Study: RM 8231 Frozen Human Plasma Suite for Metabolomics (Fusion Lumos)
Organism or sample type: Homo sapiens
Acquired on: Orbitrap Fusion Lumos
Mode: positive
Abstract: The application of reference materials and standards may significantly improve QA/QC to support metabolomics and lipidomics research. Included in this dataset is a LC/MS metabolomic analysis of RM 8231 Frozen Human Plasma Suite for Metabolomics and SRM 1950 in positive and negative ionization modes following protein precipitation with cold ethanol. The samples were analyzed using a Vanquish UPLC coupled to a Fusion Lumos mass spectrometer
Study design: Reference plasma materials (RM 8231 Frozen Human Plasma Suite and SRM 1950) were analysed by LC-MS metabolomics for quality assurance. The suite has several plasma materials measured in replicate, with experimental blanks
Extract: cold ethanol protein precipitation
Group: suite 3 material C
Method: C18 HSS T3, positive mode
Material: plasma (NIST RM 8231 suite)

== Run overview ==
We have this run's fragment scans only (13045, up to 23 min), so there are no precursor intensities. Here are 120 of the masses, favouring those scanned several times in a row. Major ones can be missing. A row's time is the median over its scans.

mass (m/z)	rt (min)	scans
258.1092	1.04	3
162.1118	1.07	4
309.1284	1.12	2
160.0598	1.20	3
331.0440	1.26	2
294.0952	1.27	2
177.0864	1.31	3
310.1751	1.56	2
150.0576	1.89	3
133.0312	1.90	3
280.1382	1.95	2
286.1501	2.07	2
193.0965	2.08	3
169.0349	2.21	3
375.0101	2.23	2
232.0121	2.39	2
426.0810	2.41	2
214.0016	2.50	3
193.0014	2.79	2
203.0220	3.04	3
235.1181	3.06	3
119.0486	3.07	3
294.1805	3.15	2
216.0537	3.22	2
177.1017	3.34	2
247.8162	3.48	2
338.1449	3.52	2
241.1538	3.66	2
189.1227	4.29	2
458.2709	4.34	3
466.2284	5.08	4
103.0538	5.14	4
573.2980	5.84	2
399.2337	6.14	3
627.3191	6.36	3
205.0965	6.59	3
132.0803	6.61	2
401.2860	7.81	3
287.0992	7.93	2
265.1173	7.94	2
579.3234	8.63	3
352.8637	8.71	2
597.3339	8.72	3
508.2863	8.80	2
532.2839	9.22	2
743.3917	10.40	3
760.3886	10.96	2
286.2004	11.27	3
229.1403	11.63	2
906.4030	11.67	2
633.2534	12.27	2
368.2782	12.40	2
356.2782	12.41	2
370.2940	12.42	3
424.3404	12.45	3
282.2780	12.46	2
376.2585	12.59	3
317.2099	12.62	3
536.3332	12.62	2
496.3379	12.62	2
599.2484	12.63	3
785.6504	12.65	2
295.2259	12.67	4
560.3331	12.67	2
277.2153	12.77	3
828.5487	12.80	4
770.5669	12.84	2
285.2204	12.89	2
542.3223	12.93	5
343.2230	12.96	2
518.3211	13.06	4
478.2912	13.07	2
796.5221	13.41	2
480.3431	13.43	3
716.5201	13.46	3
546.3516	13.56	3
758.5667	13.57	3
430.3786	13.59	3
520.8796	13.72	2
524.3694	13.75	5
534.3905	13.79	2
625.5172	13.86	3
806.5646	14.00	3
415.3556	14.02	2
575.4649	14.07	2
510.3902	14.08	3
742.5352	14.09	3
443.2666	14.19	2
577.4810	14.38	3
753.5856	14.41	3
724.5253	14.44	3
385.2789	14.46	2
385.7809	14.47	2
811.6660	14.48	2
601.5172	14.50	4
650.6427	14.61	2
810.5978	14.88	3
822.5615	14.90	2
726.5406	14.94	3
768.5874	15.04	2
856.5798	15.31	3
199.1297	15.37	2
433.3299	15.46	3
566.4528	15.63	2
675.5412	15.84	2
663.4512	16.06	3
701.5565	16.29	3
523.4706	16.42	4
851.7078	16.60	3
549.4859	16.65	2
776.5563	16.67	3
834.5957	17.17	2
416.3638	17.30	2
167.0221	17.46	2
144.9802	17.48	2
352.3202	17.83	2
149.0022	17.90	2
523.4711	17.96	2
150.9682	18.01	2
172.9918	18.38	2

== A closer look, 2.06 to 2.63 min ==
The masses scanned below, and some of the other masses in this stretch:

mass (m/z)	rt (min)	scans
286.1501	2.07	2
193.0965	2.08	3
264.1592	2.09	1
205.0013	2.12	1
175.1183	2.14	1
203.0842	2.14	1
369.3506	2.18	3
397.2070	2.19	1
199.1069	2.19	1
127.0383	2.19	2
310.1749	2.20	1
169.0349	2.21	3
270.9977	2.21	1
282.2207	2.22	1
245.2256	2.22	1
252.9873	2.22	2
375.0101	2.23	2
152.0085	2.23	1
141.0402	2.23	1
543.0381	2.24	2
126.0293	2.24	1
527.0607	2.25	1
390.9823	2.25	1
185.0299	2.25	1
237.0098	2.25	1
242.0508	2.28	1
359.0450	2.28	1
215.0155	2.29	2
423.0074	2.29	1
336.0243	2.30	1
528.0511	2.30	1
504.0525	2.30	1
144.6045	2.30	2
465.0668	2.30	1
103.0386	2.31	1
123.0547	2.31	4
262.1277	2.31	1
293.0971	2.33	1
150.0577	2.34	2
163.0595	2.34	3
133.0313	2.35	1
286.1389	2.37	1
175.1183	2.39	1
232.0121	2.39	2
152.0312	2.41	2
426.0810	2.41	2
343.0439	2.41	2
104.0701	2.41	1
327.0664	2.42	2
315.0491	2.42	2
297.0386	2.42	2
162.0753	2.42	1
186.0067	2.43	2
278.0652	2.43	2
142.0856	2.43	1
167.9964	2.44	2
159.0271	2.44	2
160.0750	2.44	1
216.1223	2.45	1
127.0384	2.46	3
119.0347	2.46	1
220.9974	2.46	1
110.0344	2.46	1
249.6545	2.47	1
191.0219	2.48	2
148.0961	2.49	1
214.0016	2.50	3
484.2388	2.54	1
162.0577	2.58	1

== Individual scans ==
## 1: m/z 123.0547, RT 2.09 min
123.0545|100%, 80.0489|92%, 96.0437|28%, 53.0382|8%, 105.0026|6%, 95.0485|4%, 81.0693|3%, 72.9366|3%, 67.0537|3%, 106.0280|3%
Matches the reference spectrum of Nicotinamide. Formula C6H6N2O, ion [M+H]+, structure NC(=O)c1cccnc1. Could also be Isonicotinamide (NC(=O)c1ccncc1). Belongs to Organoheterocyclic compounds / Pyridines and derivatives.
Fragment ions:
  m/z 123.0545 precursor
  m/z 106.0280 C6H4NO+ loss of NH3
  m/z 96.0437 C5H6NO+ loss of HCN
  m/z 80.0489 C5H6N+ loss of HNCO
  m/z 53.0382 C4H5+ loss of C2H2N2O

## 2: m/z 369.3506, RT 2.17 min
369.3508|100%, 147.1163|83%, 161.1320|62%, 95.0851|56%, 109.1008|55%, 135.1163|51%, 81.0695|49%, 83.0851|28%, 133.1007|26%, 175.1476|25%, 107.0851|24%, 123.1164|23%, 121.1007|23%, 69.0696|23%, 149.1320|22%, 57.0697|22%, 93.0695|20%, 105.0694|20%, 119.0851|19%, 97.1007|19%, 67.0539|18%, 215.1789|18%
The ion is C27H45+. Class: Steroids and steroid derivatives.
Fragment ions:
  m/z 369.3508 precursor
  m/z 215.1789 C16H23+
  m/z 175.1476 C13H19+
  m/z 161.1320 C12H17+
  m/z 149.1320 C11H17+
  m/z 147.1163 C11H15+
  m/z 135.1163 C10H15+
  m/z 133.1007 C10H13+
  m/z 123.1164 C9H15+
  m/z 121.1007 C9H13+
  m/z 119.0851 C9H11+
  m/z 109.1008 C8H13+
  m/z 107.0851 C8H11+
  m/z 105.0694 C8H9+
  m/z 97.1007 C7H13+
  m/z 95.0851 C7H11+
  m/z 93.0695 C7H9+
  m/z 83.0851 C6H11+
  m/z 81.0695 C6H9+
  m/z 69.0696 C5H9+
  m/z 67.0539 C5H7+
  m/z 57.0697 C4H9+
Chance of each structure:
  Cholestan-3-One, CC(C)CCCC(C)C1CCC2C3CCC4CC(=O)CCC4(C)C3CCC12C as [M+H-H2O]+: 18%
  5-beta-cholestan-3-beta,6-beta-diol, CC(C)CCCC(C)C1CCC2C3CC(O)C4CC(O)CCC4(C)C3CCC12C as [M+H-2H2O]+: 7%
  5beta-cholestane-3alpha,7alpha-diol, CC(C)CCCC(C)C1CCC2C3C(O)CC4CC(O)CCC4(C)C3CCC12C as [M+H-2H2O]+: 6%
  5alpha-Hydroxycholesterol, CC(C)CCCC(C)C1CCC2C3CCC4(O)CC(O)CCC4(C)C3CCC12C as [M+H-2H2O]+: 6%
  CC(C)CCCC(C)C1CCC2C3CCC4CC(O)CC(O)C4(C)C3CCC12C as [M+H-2H2O]+: 5%
  something else: 58%

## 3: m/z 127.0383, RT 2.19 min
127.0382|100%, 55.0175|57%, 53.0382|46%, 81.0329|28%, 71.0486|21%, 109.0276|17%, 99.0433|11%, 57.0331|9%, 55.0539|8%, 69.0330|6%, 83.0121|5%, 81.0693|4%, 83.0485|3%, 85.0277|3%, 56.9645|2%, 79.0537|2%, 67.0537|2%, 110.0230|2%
The ion is C6H7O3+.
Fragment ions:
  m/z 127.0382 precursor
  m/z 109.0276 C6H5O2+ loss of H2O
  m/z 99.0433 C5H7O2+ loss of CO
  m/z 85.0277 C4H5O2+ loss of C2H2O
  m/z 83.0485 C5H7O+ loss of CO2
  m/z 83.0121 C4H3O2+ loss of C2H4O
  m/z 81.0329 C5H5O+ loss of CH2O2
  m/z 71.0486 C4H7O+ loss of C2O2
  m/z 69.0330 C4H5O+ loss of C2H2O2
  m/z 57.0331 C3H5O+ loss of C3H2O2
  m/z 55.0539 C4H7+ loss of C2O3
  m/z 55.0175 C3H3O+ loss of C3H4O2
  m/z 53.0382 C4H5+ loss of C2H2O3

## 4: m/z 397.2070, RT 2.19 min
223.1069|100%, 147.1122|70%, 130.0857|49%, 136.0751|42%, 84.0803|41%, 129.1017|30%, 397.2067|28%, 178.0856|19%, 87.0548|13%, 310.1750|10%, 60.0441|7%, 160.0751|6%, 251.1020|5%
Ion C18H29N4O6+, likely [M+H]+ of C18H28N4O6; structure open. Class: Polypeptides.
Fragment ions:
  m/z 397.2067 precursor
  m/z 310.1750 C15H24N3O4+ loss of C3H5NO2
  m/z 251.1020 C12H15N2O4+
  m/z 223.1069 C11H15N2O3+
  m/z 178.0856 C10H12NO2+
  m/z 160.0751 C10H10NO+
  m/z 147.1122 C6H15N2O2+
  m/z 136.0751 C8H10NO+
  m/z 130.0857 C6H12NO2+
  m/z 129.1017 C6H13N2O+
  m/z 87.0548 C3H7N2O+
  m/z 84.0803 C5H10N+
  m/z 60.0441 C2H6NO+
Chance of each structure for C18H28N4O6 [M+H]+:
  seryltyrosyllysine, NCCCCC(NC(=O)C(Cc1ccc(O)cc1)NC(=O)C(N)CO)C(=O)O: 49%
  something else: 51%

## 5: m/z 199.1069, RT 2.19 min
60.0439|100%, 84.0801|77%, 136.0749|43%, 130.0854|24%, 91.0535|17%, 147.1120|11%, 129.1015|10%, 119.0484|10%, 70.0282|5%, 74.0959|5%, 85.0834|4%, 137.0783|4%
The ion is C9H15N2O3+.
Fragment ions:
  m/z 136.0749 C8H10NO+ loss of CH5NO2
  m/z 130.0854 C6H12NO2+ loss of C3H3NO
  m/z 129.1015 C6H13N2O+ loss of C3H2O2
  m/z 119.0484 C8H7O+
  m/z 91.0535 C7H7+
  m/z 84.0801 C5H10N+
  m/z 74.0959 C4H12N+
  m/z 70.0282 C3H4NO+
  m/z 60.0439 C2H6NO+

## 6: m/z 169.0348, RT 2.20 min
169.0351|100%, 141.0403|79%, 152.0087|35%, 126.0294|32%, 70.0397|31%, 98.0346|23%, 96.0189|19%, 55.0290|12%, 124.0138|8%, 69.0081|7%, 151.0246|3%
The ion is C5H5N4O3+. Class: Imidazopyrimidines.
Fragment ions:
  m/z 169.0351 precursor
  m/z 141.0403 C4H5N4O2+ loss of CO
  m/z 126.0294 C4H4N3O2+ loss of HNCO
  m/z 124.0138 C4H2N3O2+ loss of CH3NO
  m/z 98.0346 C3H4N3O+ loss of C2HNO2
  m/z 96.0189 C3H2N3O+ loss of C2H3NO2
  m/z 69.0081 C2HN2O+
  m/z 55.0290 C2H3N2+

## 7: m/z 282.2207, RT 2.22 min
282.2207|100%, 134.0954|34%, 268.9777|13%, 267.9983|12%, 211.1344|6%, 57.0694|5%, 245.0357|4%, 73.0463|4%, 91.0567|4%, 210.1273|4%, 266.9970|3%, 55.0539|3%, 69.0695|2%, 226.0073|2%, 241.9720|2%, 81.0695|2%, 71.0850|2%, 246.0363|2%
The ion is C20H28N+.
Fragment ions:
  m/z 282.2207 precursor
  m/z 211.1344 C15H17N+•
  m/z 210.1273 C15H16N+ loss of C5H12
  m/z 134.0954 C9H12N+
  m/z 81.0695 C6H9+
  m/z 71.0850 C5H11+
  m/z 69.0695 C5H9+
  m/z 57.0694 C4H9+
  m/z 55.0539 C4H7+
Chance of each structure for C20H27N [M+H]+:
  N-phenyl-4-(2,4,4-trimethylpentan-2-yl)aniline, CC(C)(C)CC(C)(C)c1ccc(Nc2ccccc2)cc1: 23%
  DBDPA, CC(C)(C)c1ccc(Nc2ccc(C(C)(C)C)cc2)cc1: 4%
  something else: 73%

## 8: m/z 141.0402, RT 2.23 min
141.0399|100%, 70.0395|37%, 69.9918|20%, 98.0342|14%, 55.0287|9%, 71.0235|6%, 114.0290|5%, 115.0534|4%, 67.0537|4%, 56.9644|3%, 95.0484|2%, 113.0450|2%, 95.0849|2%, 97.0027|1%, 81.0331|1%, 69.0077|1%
The ion is C4H5N4O2+. Possibly formed in the source.
Fragment ions:
  m/z 141.0399 precursor
  m/z 114.0290 C3H4N3O2+ loss of HCN
  m/z 98.0342 C3H4N3O+ loss of HNCO
  m/z 71.0235 C2H3N2O+ loss of C2H2N2O
  m/z 69.9918 C2NO2+ loss of C2H5N3
  m/z 55.0287 C2H3N2+ loss of C2H2N2O2

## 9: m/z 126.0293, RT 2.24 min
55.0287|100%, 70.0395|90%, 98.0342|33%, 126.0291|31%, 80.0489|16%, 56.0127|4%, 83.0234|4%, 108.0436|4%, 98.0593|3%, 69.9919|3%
The ion is C4H4N3O2+. Possibly formed in the source.
Fragment ions:
  m/z 126.0291 precursor
  m/z 98.0342 C3H4N3O+ loss of CO
  m/z 83.0234 C3H3N2O+ loss of HNCO
  m/z 56.0127 C2H2NO+ loss of C2H2N2O
  m/z 55.0287 C2H3N2+ loss of C2HNO2

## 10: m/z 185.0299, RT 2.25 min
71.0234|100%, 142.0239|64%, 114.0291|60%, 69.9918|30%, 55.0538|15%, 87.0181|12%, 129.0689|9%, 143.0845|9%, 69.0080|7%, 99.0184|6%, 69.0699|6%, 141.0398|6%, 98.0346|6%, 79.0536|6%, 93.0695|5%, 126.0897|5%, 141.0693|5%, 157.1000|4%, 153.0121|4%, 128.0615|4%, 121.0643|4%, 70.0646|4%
Ion C5H5N4O4+, likely [M+H]+ of C5H4N4O4; structure open.
Fragment ions:
  m/z 142.0239 C4H4N3O3+ loss of HNCO
  m/z 141.0398 C4H5N4O2+ loss of CO2
  m/z 114.0291 C3H4N3O2+ loss of C2HNO2
  m/z 99.0184 C3H3N2O2+ loss of C2H2N2O2
  m/z 98.0346 C3H4N3O+ loss of C2HNO3
  m/z 87.0181 C2H3N2O2+ loss of C3H2N2O2
  m/z 71.0234 C2H3N2O+
  m/z 69.9918 C2NO2+
  m/z 69.0080 C2HN2O+
Chance of each structure for C5H4N4O4 [M+H]+:
  1,3,6,8-Tetraazaspiro[4.4]nonane-2,4,7,9-tetrone, O=C1NC(=O)C2(N1)NC(=O)NC2=O: 14%
  5-Hydroxyisourate, O=C1N=C(O)C2(O)NC(O)=NC2=N1: 12%
  something else: 74%

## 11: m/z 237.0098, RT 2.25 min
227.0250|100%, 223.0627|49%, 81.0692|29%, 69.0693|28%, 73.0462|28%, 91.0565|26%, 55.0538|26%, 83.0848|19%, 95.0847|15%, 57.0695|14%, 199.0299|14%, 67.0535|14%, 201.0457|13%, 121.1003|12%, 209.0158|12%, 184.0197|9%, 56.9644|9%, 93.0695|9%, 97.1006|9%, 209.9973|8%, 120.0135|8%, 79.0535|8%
No confident match or formula.

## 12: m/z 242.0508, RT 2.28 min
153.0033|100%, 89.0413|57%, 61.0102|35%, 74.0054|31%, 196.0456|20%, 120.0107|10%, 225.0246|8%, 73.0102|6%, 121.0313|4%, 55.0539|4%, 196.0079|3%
Tentatively 2-amino-3-(2-ethylsulfonylethylsulfanyl)propanoic acid, CCS(=O)(=O)CCSCC(N)C(=O)O or a related isomer (C7H15NO4S2, [M+H]+). Class: Carboxylic acids and derivatives.
Fragment ions:
  m/z 196.0456 C6H14NO2S2+ loss of CH2O2
  m/z 153.0033 C4H9O2S2+ loss of C3H7NO2
  m/z 120.0107 C3H6NO2S+
  m/z 89.0413 C4H9S+
  m/z 74.0054 C2H4NS+
  m/z 73.0102 C3H5S+
  m/z 61.0102 C2H5S+
Chance of each structure for C7H15NO4S2 [M+H]+:
  2-amino-3-(2-ethylsulfonylethylsulfanyl)propanoic acid, CCS(=O)(=O)CCSCC(N)C(=O)O: 41%
  something else: 59%

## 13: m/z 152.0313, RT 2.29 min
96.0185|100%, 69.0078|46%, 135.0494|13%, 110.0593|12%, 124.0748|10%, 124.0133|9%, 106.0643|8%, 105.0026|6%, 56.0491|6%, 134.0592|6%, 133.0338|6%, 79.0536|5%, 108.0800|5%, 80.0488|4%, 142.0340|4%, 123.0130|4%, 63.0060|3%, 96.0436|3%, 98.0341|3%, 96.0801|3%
The ion is C5H7NNaO3+. Class: Carboxylic acids and derivatives. Another ion of the same compound would help confirm this.
Fragment ions:
  m/z 56.0491 C3H6N+ loss of C2HNaO3

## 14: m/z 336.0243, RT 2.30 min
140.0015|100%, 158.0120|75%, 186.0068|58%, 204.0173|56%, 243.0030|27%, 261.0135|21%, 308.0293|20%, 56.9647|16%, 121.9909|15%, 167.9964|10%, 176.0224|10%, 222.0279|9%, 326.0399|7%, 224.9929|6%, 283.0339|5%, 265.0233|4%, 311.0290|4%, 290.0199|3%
Mass differences fit CO to 308.0293.

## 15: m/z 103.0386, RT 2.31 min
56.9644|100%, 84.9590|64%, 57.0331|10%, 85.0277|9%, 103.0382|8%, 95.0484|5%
Ion formula probably C4H7O3+. Another ion of the same compound would help confirm this. Much of the strong signal is not assigned to this ion.

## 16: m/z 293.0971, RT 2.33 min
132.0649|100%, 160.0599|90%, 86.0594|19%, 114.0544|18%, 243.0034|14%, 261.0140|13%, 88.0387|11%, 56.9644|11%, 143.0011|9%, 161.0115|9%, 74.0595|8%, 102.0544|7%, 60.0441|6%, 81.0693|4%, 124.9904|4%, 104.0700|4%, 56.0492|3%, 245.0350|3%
EDTA, O=C(O)CN(CCN(CC(=O)O)CC(=O)O)CC(=O)O; C10H16N2O8, [M+H]+. No standard was run. Class: Carboxylic acids and derivatives.
Fragment ions:
  m/z 160.0599 C6H10NO4+ (*CCN(CC(=O)O)CC(=O)O)
  m/z 132.0649 C5H10NO3+
  m/z 114.0544 C5H8NO2+
  m/z 102.0544 C4H8NO2+
  m/z 88.0387 C3H6NO2+
  m/z 86.0594 C4H8NO+
  m/z 81.0693 C6H9+
  m/z 74.0595 C3H8NO+
  m/z 60.0441 C2H6NO+
Chance of each structure for C10H16N2O8 [M+H]+:
  EDTA, O=C(O)CN(CCN(CC(=O)O)CC(=O)O)CC(=O)O: 91%
  something else: 9%

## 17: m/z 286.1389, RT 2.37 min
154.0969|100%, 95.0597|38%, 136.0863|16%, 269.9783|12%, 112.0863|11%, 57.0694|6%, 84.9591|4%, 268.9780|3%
Ion C12H20N3O5+, likely [M+H]+ of C12H19N3O5; structure open. Class: Organooxygen compounds.
Fragment ions:
  m/z 154.0969 C7H12N3O+
  m/z 136.0863 C7H10N3+
  m/z 112.0863 C5H10N3+
  m/z 95.0597 C5H7N2+
  m/z 57.0694 C4H9+
Chance of each structure for C12H19N3O5 [M+H]+:
  CC(=O)NCCc1cn(C2OC(CO)C(O)C2O)cn1 (in silico): 20%
  something else: 80%

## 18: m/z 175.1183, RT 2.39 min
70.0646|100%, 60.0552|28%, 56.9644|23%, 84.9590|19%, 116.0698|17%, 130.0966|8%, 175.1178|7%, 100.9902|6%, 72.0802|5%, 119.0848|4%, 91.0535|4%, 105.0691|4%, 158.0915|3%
Formula C6H14N4O2, ion [M+H]+. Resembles Arginine (N=C(N)NCCCC(N)C(=O)O) but not peak for peak; possibly an isomer. Compound class: Organic acids and derivatives / Carboxylic acids and derivatives.
Fragment ions:
  m/z 175.1178 precursor
  m/z 158.0915 C6H12N3O2+ loss of NH3
  m/z 130.0966 C5H12N3O+ loss of CH3NO
  m/z 116.0698 C5H10NO2+ loss of CH5N3
  m/z 72.0802 C4H10N+
  m/z 70.0646 C4H8N+

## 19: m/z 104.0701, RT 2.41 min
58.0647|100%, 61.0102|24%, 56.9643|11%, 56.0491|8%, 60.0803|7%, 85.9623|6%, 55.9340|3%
Ion C4H10NO2+, likely [M+H]+ of C4H9NO2; structure open. Class: Carboxylic acids and derivatives.
Fragment ions:
  m/z 60.0803 C3H10N+ loss of CO2
  m/z 58.0647 C3H8N+ loss of CH2O2
  m/z 56.0491 C3H6N+ loss of CH4O2
Chance of each structure for C4H9NO2 [M+H]+:
  2-aminobutyric acid, CCC(N)C(=O)O: 10%
  N-Ethylglycine, CCNCC(=O)O: 3%
  Dimethylglycine, CN(C)CC(=O)O: 3%
  something else: 84%

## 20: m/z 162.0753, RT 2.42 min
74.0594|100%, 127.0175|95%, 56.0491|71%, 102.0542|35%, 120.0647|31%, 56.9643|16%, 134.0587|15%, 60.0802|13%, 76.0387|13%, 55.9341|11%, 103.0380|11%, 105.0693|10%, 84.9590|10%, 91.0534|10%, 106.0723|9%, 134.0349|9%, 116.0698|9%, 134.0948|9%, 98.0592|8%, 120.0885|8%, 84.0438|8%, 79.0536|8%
Ion C6H12NO4+, likely [M+H]+ of C6H11NO4; structure open. Class: Carboxylic acids and derivatives.
Fragment ions:
  m/z 120.0647 C4H10NO3+ loss of C2H2O
  m/z 116.0698 C5H10NO2+ loss of CH2O2
  m/z 103.0380 C4H7O3+ loss of C2H5NO
  m/z 102.0542 C4H8NO2+ loss of C2H4O2
  m/z 98.0592 C5H8NO+ loss of CH2O2 + H2O
  m/z 84.0438 C4H6NO+ loss of C2H6O3
  m/z 76.0387 C2H6NO2+ loss of C4H6O2
  m/z 74.0594 C3H8NO+ loss of C3H4O3
  m/z 60.0802 C3H10N+
  m/z 56.0491 C3H6N+
Chance of each structure for C6H11NO4 [M+H]+:
  N-acetyl-threonine, CC(=O)NC(C(=O)O)C(C)O: 10%
  something else: 90%

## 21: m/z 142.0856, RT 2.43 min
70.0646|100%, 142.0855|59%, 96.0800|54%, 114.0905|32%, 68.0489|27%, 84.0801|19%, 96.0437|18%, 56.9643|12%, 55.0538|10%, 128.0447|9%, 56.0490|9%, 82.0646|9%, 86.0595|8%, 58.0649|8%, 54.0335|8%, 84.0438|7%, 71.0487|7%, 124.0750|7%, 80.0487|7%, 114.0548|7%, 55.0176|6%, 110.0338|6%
The ion is C7H12NO2+. Possibly formed in the source.
Fragment ions:
  m/z 142.0855 precursor
  m/z 124.0750 C7H10NO+ loss of H2O
  m/z 114.0905 C6H12NO+ loss of CO
  m/z 114.0548 C5H8NO2+ loss of C2H4
  m/z 96.0800 C6H10N+ loss of CH2O2
  m/z 96.0437 C5H6NO+ loss of C2H6O
  m/z 86.0595 C4H8NO+ loss of C3H4O
  m/z 84.0801 C5H10N+ loss of C2H2O2
  m/z 84.0438 C4H6NO+ loss of C3H6O
  m/z 82.0646 C5H8N+ loss of C2H4O2
  m/z 80.0487 C5H6N+ loss of C2H6O2
  m/z 71.0487 C4H7O+ loss of C3H5NO
  m/z 70.0646 C4H8N+ loss of C3H4O2
  m/z 68.0489 C4H6N+ loss of C3H6O2
  m/z 58.0649 C3H8N+ loss of C4H4O2
  m/z 56.0490 C3H6N+ loss of C4H6O2
  m/z 55.0538 C4H7+ loss of C3H5NO2
  m/z 55.0176 C3H3O+ loss of C4H9NO
  m/z 54.0335 C3H4N+ loss of C4H8O2

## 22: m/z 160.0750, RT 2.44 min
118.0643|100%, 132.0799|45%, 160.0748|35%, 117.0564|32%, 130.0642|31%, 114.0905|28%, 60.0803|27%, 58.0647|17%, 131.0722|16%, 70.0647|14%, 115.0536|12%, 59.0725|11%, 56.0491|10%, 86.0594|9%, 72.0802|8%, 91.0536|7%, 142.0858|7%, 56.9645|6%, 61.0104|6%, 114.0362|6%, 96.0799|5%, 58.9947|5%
Ion C10H10NO+, likely [M+H]+ of C10H9NO; structure open. Class: Indoles and derivatives.
Fragment ions:
  m/z 160.0748 precursor
  m/z 132.0799 C9H10N+ loss of CO
  m/z 131.0722 C9H9N+•
  m/z 130.0642 C9H8N+ loss of CH2O
  m/z 118.0643 C8H8N+ loss of C2H2O
  m/z 117.0564 C8H7N+•
  m/z 115.0536 C9H7+ loss of CH3NO
  m/z 91.0536 C7H7+ loss of C3H3NO
  m/z 56.0491 C3H6N+
Chance of each structure for C10H9NO [M+H]+:
  Indole-3-acetaldehyde, O=CCc1c[nH]c2ccccc12: 36%
  something else: 64%

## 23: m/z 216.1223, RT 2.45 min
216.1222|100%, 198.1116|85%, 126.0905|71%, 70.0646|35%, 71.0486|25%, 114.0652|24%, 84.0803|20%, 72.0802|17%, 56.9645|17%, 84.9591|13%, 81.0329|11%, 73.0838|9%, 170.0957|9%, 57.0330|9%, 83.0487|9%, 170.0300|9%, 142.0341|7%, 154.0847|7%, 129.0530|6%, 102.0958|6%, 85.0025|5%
Ion C10H18NO4+, likely [M+H]+ of C10H17NO4; structure open.
Fragment ions:
  m/z 216.1222 precursor
  m/z 198.1116 C10H16NO3+ loss of H2O
  m/z 154.0847 C8H12NO2+ loss of C2H6O2
  m/z 129.0530 C6H9O3+ loss of C4H9NO
  m/z 126.0905 C7H12NO+ loss of C3H6O3
  m/z 84.0803 C5H10N+
  m/z 83.0487 C5H7O+
  m/z 81.0329 C5H5O+
  m/z 72.0802 C4H10N+
  m/z 71.0486 C4H7O+
  m/z 70.0646 C4H8N+
  m/z 57.0330 C3H5O+

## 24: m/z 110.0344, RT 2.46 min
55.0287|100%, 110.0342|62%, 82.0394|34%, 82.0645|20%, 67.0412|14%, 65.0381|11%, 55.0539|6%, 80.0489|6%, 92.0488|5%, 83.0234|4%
Ion C4H4N3O+, likely [M+H]+ of C4H3N3O; structure open.
Fragment ions:
  m/z 110.0342 precursor
  m/z 83.0234 C3H3N2O+ loss of HCN
  m/z 82.0394 C3H4N3+ loss of CO
  m/z 55.0287 C2H3N2+ loss of C2HNO

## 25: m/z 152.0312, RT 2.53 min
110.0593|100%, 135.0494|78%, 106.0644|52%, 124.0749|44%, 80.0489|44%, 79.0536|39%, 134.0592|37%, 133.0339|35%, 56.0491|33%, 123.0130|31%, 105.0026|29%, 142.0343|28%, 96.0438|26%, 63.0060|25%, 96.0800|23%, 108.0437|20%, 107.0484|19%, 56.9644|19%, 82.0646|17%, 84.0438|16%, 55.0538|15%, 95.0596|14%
The ion is C5H7NNaO3+. Another ion of the same compound would help confirm this. Much of the strong signal is not assigned to this ion.

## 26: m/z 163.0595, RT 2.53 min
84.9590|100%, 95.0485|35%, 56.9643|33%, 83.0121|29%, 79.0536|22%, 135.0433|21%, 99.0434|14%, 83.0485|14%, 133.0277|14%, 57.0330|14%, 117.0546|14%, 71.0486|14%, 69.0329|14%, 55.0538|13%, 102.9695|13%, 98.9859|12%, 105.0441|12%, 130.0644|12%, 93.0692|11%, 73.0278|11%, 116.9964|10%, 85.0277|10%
Ion formula probably C6H11O5+.

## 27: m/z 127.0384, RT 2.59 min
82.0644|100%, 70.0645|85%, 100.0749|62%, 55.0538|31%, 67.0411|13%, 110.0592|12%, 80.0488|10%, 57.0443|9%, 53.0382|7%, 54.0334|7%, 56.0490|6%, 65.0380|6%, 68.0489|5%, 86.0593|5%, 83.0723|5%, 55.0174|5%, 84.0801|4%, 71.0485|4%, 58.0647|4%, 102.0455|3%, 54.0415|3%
Low-mass fragments fit 65.0380 C5H5+, 57.0443 C2H5N2+, 55.0538 C4H7+, 54.0334 C3H4N+, 53.0382 C4H5+.

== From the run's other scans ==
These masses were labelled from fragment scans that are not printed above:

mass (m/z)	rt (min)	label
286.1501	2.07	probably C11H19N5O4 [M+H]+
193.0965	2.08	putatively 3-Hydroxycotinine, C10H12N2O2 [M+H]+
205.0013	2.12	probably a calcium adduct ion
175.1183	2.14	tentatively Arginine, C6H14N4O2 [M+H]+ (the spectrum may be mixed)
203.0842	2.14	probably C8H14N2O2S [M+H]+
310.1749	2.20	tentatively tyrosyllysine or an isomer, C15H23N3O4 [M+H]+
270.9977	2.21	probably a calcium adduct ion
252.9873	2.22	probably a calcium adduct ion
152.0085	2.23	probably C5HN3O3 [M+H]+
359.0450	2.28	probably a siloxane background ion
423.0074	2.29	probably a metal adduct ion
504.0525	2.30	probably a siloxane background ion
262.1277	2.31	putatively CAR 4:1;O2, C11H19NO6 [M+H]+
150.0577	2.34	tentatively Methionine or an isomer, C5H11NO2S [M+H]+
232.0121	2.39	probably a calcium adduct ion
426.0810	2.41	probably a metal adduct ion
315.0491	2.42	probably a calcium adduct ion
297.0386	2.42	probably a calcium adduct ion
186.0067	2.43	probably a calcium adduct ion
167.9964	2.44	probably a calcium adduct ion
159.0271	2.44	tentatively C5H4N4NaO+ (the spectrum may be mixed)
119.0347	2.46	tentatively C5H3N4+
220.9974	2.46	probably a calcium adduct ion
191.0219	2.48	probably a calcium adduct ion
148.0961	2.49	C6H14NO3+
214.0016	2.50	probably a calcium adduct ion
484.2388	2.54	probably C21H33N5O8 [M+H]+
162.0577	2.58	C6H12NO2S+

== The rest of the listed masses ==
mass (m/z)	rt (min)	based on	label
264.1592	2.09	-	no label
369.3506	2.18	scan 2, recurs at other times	C27H45+ (perhaps background, or a peak's tail)
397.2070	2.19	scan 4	probably C18H28N4O6 [M+H]+
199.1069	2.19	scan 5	C9H15N2O3+
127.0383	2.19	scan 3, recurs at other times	C6H7O3+ (perhaps background, or a peak's tail)
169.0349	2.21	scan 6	C5H5N4O3+
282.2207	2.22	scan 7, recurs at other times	C20H28N+ (perhaps background, or a peak's tail)
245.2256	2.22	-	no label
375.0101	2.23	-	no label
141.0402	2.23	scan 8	C4H5N4O2+
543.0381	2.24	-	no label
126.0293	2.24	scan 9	C4H4N3O2+
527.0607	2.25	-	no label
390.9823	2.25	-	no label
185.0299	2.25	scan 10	probably C5H4N4O4 [M+H]+
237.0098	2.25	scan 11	no label
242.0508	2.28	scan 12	tentatively 2-amino-3-(2-ethylsulfonylethylsulfanyl)propanoic acid or an isomer, C7H15NO4S2 [M+H]+
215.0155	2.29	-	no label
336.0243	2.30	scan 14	no label
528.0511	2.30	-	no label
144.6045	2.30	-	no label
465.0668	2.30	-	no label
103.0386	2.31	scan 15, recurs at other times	tentatively C4H7O3+ (the spectrum may be mixed) (perhaps background, or a peak's tail)
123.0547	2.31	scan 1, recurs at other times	putatively Nicotinamide or an isomer, C6H6N2O [M+H]+ (perhaps background, or a peak's tail)
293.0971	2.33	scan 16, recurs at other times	EDTA, C10H16N2O8 [M+H]+, usually a lab contaminant (perhaps background, or a peak's tail)
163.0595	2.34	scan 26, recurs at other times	tentatively C6H11O5+ (perhaps background, or a peak's tail)
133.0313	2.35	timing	probably [M+H-NH3]+ of the molecule that gives 150.0577 (tentatively Methionine or an isomer)
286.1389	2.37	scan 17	probably C12H19N3O5 [M+H]+
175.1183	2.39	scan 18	tentatively Arginine or an isomer, C6H14N4O2 [M+H]+
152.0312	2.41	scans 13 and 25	probably C5H7NNaO3+
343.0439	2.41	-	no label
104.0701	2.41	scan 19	probably C4H9NO2 [M+H]+
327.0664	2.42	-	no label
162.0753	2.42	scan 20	probably C6H11NO4 [M+H]+
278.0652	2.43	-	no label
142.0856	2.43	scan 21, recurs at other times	C7H12NO2+ (perhaps background, or a peak's tail)
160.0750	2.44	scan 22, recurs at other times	probably C10H9NO [M+H]+ (perhaps background, or a peak's tail)
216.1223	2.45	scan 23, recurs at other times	probably C10H17NO4 [M+H]+ (perhaps background, or a peak's tail)
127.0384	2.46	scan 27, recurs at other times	no label (perhaps background, or a peak's tail)
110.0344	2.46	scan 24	probably C4H3N3O [M+H]+
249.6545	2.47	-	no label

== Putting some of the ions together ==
- At 2.34 min, 2 masses probably come from one molecule, tentatively Methionine or an isomer (C5H11NO2S): 150.0577 [M+H]+ and 133.0313 [M+H-NH3]+.